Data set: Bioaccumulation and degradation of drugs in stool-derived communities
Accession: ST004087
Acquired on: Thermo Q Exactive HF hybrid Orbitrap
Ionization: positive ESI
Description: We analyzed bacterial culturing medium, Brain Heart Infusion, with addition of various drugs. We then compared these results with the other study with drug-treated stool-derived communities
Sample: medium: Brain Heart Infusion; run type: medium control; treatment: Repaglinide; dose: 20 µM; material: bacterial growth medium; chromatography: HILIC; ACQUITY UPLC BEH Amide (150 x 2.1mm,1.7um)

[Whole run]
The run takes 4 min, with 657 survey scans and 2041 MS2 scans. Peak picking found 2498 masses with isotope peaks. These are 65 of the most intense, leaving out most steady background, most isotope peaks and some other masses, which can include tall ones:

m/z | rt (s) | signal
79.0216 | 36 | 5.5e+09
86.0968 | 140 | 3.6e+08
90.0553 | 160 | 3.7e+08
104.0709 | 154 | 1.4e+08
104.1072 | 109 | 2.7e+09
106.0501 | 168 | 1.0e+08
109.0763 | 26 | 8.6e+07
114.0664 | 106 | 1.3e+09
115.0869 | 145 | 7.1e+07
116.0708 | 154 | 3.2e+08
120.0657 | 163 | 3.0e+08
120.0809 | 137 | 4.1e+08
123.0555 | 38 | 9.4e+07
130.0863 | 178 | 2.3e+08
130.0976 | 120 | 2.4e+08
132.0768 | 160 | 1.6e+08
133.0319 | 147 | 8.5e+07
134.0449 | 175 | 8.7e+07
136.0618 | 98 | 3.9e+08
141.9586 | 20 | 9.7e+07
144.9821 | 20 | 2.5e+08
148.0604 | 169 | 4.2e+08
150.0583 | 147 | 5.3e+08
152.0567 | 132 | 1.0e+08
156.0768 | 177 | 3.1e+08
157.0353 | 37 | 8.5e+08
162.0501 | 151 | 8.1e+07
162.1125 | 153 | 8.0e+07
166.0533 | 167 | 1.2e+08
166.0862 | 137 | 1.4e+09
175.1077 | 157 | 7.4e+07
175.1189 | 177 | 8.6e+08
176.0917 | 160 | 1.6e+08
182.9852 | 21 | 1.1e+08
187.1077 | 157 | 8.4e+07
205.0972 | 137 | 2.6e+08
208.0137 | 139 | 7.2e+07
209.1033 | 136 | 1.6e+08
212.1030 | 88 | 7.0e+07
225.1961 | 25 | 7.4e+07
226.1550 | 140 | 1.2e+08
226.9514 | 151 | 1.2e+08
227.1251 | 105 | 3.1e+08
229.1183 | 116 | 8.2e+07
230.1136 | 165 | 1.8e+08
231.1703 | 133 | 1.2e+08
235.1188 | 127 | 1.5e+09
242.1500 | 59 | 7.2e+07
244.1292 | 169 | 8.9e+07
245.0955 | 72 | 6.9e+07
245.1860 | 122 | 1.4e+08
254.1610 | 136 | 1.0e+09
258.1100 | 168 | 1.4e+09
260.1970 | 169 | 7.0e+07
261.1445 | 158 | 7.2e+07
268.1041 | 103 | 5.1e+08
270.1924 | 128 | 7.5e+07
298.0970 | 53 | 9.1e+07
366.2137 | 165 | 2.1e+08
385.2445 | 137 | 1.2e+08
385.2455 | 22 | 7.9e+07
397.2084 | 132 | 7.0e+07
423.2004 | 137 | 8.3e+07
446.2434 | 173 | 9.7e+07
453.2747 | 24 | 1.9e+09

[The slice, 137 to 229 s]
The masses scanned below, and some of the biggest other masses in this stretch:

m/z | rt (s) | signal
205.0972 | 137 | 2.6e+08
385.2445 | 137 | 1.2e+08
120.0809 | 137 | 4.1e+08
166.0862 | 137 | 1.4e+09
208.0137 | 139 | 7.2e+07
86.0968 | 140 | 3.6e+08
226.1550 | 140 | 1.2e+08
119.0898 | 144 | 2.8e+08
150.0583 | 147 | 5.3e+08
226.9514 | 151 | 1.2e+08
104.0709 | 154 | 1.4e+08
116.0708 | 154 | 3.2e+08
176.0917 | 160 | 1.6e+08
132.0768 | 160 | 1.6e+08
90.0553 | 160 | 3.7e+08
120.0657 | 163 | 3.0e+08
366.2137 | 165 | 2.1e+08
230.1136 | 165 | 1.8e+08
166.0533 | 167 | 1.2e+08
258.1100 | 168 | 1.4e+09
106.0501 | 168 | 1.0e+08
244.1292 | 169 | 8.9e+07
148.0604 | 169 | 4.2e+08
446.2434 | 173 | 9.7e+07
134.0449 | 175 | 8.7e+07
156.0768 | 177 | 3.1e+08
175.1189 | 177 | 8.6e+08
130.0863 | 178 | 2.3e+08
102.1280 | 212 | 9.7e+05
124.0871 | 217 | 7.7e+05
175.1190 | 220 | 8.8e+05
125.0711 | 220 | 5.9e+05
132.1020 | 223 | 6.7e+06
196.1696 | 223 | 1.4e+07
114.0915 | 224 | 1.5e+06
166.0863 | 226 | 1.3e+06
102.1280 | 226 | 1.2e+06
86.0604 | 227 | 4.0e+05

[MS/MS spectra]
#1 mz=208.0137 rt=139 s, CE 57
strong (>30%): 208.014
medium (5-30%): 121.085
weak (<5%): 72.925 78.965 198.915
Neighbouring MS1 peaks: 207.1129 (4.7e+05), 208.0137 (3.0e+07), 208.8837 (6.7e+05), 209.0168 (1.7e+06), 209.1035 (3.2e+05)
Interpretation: Likely inorganic or metal-containing ion.

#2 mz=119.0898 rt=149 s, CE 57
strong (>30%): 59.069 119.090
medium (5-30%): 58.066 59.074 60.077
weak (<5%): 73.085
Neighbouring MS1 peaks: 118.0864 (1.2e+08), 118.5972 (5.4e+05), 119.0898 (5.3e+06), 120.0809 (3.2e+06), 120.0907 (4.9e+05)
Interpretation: Ion formula C5H12NO2+; adduct and structure open. What was isolated is the M+1 isotope of that ion.

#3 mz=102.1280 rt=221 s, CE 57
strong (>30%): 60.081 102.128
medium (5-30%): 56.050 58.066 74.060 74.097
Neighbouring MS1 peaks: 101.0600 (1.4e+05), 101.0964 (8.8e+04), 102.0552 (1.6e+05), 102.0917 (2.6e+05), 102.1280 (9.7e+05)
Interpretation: Ion formula C6H16N+; adduct and structure open.
Fragment ions:
m/z 58.066 C3H8N+ (C3H8 lost)
m/z 60.081 C3H10N+ (C3H6 lost)
m/z 74.097 C4H12N+ (C2H4 lost)
m/z 102.128 C6H16N+ precursor

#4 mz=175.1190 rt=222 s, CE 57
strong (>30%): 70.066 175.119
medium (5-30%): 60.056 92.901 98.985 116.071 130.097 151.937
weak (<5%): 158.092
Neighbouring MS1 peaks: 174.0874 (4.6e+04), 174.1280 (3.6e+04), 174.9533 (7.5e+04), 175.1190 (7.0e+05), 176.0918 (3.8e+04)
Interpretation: [M+H]+ of Arginine (C6H14N4O2); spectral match. N=C(N)NCCCC(N)C(=O)O.
Fragment ions:
m/z 70.066 C4H8N+ (C2H7N3O2 lost)
m/z 116.071 C5H10NO2+ from *CCCC(N)C(=O)O
m/z 130.097 C5H12N3O+ (CH3NO lost)
m/z 158.092 C6H12N3O2+ (NH3 lost)
m/z 175.119 C6H15N4O2+ precursor

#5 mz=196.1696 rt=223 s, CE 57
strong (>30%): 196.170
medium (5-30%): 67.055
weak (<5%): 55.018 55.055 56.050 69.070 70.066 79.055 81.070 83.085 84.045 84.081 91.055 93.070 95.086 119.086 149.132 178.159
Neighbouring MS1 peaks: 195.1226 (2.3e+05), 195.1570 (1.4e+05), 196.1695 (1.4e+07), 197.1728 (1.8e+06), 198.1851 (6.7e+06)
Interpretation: C12H22NO+; most likely C12H21NO as [M+H]+. No structure assigned.
Fragment ions:
m/z 55.018 C3H3O+ (C9H19N lost)
m/z 55.055 C4H7+ (C8H15NO lost)
m/z 56.050 C3H6N+ (C9H16O lost)
m/z 67.055 C5H7+ (C7H15NO lost)
m/z 69.070 C5H9+ (C7H13NO lost)
m/z 70.066 C4H8N+ (C8H14O lost)
m/z 79.055 C6H7+ (C6H15NO lost)
m/z 81.070 C6H9+ (C6H13NO lost)
m/z 83.085 C6H11+ (C6H11NO lost)
m/z 84.045 C4H6NO+ (C8H16 lost)
m/z 84.081 C5H10N+ (C7H12O lost)
m/z 91.055 C7H7+
m/z 93.070 C7H9+ (C5H13NO lost)
m/z 95.086 C7H11+ (C5H11NO lost)
m/z 119.086 C9H11+
m/z 149.132 C11H17+ (CH5NO lost)
m/z 178.159 C12H20N+ (H2O lost)
m/z 196.170 C12H22NO+ precursor
Chance of each structure for C12H21NO [M+H]+:
5-[(E)-oct-1-enyl]pyrrolidin-2-one, CCCCCCC=CC1CCC(=O)N1, p=0.16
other, p=0.84

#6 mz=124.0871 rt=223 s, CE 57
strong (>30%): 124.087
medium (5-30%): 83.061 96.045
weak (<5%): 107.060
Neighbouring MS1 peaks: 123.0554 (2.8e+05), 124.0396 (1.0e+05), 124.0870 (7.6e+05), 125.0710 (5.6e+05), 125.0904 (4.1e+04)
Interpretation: Ion formula C6H10N3+; adduct and structure open.
Fragment ions:
m/z 83.061 C4H7N2+ (C2H3N lost)
m/z 107.060 C6H7N2+ (NH3 lost)
m/z 124.087 C6H10N3+ precursor

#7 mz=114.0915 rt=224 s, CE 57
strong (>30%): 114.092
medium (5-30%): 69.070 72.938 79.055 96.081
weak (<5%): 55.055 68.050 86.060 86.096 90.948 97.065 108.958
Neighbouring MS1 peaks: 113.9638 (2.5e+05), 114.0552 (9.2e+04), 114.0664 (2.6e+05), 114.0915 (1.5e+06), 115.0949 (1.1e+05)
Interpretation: Ion formula C6H12NO+; adduct and structure open.
Fragment ions:
m/z 55.055 C4H7+ (C2H5NO lost)
m/z 68.050 C4H6N+ (C2H6O lost)
m/z 69.070 C5H9+ (CH3NO lost)
m/z 79.055 C6H7+ (H2O + NH3 lost)
m/z 86.060 C4H8NO+ (C2H4 lost)
m/z 86.096 C5H12N+ (CO lost)
m/z 96.081 C6H10N+ (H2O lost)
m/z 97.065 C6H9O+ (NH3 lost)
m/z 114.092 C6H12NO+ precursor

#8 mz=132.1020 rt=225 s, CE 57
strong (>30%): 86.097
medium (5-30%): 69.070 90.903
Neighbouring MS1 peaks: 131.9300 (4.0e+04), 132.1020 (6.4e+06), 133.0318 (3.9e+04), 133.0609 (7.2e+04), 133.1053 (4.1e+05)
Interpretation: C6H14NO2+; most likely C6H13NO2 as [M+H]+. No structure assigned.
Fragment ions:
m/z 69.070 C5H9+ (CH5NO2 lost)
m/z 86.097 C5H12N+ (CH2O2 lost)
Chance of each structure for C6H13NO2 [M+H]+:
Leucine, CC(C)CC(N)C(=O)O, p=0.29
Isoleucine, CCC(C)C(N)C(=O)O, p=0.13
Norleucine, CCCCC(N)C(=O)O, p=0.03
other, p=0.55

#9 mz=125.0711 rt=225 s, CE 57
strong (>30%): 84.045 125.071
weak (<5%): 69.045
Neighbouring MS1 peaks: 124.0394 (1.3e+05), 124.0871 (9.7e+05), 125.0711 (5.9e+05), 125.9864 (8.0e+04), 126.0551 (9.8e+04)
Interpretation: Ion formula C6H9N2O+; adduct and structure open.
Fragment ions:
m/z 69.045 C3H5N2+ (C3H4O lost)
m/z 84.045 C4H6NO+ (C2H3N lost)
m/z 125.071 C6H9N2O+ precursor

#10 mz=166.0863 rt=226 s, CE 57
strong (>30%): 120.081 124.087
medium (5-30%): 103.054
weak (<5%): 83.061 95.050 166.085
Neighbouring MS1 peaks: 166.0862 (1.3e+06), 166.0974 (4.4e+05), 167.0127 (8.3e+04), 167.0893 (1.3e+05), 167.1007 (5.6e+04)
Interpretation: [M+H]+ of Phenylalanine (C9H11NO2); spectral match. c1ccccc1CC(N)C(=O)O.
Fragment ions:
m/z 103.054 C8H7+ (CH5NO2 lost)
m/z 120.081 C8H10N+ (CH2O2 lost)
m/z 166.085 C9H12NO2+ precursor

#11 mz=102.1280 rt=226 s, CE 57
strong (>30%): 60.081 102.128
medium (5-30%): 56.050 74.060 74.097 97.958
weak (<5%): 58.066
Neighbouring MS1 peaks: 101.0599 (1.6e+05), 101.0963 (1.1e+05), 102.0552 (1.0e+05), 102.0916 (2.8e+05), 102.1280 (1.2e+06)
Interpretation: Ion formula C6H16N+; adduct and structure open. Class: Organonitrogen compounds.
Fragment ions:
m/z 58.066 C3H8N+ (C3H8 lost)
m/z 60.081 C3H10N+ (C3H6 lost)
m/z 74.097 C4H12N+ (C2H4 lost)
m/z 102.128 C6H16N+ precursor

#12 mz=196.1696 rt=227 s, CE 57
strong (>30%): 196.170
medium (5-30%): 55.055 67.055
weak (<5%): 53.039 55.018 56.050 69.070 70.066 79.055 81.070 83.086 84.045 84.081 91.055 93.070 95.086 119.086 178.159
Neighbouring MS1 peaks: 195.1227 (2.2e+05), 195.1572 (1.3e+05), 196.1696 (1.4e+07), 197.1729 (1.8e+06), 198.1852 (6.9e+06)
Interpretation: C12H22NO+; most likely C12H21NO as [M+H]+. No structure assigned.
Fragment ions:
m/z 53.039 C4H5+ (C8H17NO lost)
m/z 55.018 C3H3O+ (C9H19N lost)
m/z 55.055 C4H7+ (C8H15NO lost)
m/z 56.050 C3H6N+ (C9H16O lost)
m/z 67.055 C5H7+ (C7H15NO lost)
m/z 69.070 C5H9+ (C7H13NO lost)
m/z 70.066 C4H8N+ (C8H14O lost)
m/z 79.055 C6H7+ (C6H15NO lost)
m/z 81.070 C6H9+ (C6H13NO lost)
m/z 83.086 C6H11+ (C6H11NO lost)
m/z 84.045 C4H6NO+ (C8H16 lost)
m/z 84.081 C5H10N+ (C7H12O lost)
m/z 91.055 C7H7+
m/z 93.070 C7H9+ (C5H13NO lost)
m/z 95.086 C7H11+ (C5H11NO lost)
m/z 119.086 C9H11+
m/z 178.159 C12H20N+ (H2O lost)
m/z 196.170 C12H22NO+ precursor
Chance of each structure for C12H21NO [M+H]+:
5-[(E)-oct-1-enyl]pyrrolidin-2-one, CCCCCCC=CC1CCC(=O)N1, p=0.16
other, p=0.84

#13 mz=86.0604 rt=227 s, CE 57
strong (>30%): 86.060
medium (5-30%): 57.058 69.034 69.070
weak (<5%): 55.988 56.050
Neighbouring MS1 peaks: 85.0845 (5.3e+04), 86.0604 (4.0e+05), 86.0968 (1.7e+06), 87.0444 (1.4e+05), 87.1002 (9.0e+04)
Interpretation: C4H8NO+; most likely C4H7NO as [M+H]+. No structure assigned.
Fragment ions:
m/z 56.050 C3H6N+ (CH2O lost)
m/z 69.034 C4H5O+ (NH3 lost)
m/z 86.060 C4H8NO+ precursor
Chance of each structure:
2-Pyrrolidinone, OC1=NCCC1 as [M+H]+, p=0.12
gamma-Aminobutyric acid, NCCCC(=O)O as [M+H-H2O]+, p=0.04
other, p=0.84

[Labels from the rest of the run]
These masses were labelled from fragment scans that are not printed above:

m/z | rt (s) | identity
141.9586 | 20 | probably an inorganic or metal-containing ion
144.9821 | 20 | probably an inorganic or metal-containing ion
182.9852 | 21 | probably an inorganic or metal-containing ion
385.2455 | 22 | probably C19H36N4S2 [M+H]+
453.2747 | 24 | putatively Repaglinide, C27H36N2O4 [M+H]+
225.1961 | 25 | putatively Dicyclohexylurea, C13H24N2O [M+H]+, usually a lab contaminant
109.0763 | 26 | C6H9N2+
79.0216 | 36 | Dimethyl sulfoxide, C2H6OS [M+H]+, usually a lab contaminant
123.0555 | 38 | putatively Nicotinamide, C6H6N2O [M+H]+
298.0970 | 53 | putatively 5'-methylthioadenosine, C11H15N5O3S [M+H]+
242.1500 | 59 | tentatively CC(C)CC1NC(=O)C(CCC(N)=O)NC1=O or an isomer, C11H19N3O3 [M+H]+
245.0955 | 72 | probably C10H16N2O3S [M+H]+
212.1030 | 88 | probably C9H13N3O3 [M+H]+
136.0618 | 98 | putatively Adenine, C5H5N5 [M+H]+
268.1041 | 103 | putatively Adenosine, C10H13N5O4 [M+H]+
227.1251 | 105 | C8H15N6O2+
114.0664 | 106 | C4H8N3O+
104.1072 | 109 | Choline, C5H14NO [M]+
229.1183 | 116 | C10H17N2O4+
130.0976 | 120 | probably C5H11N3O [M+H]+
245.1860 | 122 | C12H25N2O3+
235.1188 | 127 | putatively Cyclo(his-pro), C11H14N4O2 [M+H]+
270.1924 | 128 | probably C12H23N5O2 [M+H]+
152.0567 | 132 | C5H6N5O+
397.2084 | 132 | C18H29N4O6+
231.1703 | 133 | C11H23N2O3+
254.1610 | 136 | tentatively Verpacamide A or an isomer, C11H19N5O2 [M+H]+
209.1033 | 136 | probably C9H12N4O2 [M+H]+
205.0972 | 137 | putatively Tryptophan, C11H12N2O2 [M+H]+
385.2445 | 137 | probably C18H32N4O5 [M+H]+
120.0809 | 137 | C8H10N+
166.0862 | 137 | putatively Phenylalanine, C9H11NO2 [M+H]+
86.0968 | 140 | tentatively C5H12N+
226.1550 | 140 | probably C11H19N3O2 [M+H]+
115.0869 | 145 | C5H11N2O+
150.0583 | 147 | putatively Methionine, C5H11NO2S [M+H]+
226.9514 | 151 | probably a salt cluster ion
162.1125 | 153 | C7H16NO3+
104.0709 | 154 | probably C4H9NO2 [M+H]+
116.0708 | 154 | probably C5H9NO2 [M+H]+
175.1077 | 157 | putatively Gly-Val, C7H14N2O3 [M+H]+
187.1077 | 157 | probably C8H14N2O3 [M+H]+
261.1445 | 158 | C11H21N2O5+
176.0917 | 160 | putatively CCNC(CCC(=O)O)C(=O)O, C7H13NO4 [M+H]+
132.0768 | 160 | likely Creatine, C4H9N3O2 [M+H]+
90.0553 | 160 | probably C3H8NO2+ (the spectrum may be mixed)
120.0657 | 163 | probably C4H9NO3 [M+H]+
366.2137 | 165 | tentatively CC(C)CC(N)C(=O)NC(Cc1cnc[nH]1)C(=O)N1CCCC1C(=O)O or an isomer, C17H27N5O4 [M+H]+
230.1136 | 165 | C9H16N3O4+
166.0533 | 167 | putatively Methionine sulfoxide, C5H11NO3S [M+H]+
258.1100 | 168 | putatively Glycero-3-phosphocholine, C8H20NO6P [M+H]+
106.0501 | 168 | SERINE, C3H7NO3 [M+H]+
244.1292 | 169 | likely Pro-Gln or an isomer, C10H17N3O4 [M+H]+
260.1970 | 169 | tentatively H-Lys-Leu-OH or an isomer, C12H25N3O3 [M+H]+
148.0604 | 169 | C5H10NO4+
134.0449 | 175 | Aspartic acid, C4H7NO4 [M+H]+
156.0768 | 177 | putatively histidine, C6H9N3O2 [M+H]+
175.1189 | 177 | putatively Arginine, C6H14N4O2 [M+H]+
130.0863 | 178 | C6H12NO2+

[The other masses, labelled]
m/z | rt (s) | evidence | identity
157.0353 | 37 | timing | probably [2M+H]+ of the molecule that gives 79.0216 (Dimethyl sulfoxide), usually a lab contaminant
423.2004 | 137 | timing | probably [M+K]+ of the molecule that gives 385.2445 (C18H32N4O5)
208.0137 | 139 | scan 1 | probably an inorganic or metal-containing ion
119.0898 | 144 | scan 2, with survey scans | probably an isotope peak of 118.0864
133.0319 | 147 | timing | probably [M+H-NH3]+ of the molecule that gives 150.0583 (putatively Methionine)
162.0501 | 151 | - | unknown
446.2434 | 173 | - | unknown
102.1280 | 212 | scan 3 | C6H16N+
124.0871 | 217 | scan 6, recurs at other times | C6H10N3+ (perhaps background, or a peak's tail)
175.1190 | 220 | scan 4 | putatively Arginine, C6H14N4O2 [M+H]+
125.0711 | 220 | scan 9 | C6H9N2O+
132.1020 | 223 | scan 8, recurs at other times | probably C6H13NO2 [M+H]+ (perhaps background, or a peak's tail)
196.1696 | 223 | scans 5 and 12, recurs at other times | probably C12H21NO [M+H]+ (perhaps background, or a peak's tail)
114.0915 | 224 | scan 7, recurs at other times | C6H12NO+ (perhaps background, or a peak's tail)
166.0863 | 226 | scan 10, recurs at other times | putatively Phenylalanine, C9H11NO2 [M+H]+ (perhaps background, or a peak's tail)
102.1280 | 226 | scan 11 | C6H16N+
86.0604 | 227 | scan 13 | probably C4H7NO [M+H]+

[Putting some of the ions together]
- At 36 s, 2 masses probably come from one molecule, Dimethyl sulfoxide (C2H6OS), usually a lab contaminant: 79.0216 [M+H]+ and 157.0353 [2M+H]+.
- At 137 s, 2 masses probably come from one molecule, C18H32N4O5: 385.2445 [M+H]+ and 423.2004 [M+K]+.
- At 147 s, 2 masses probably come from one molecule, putatively Methionine (C5H11NO2S): 150.0583 [M+H]+ and 133.0319 [M+H-NH3]+.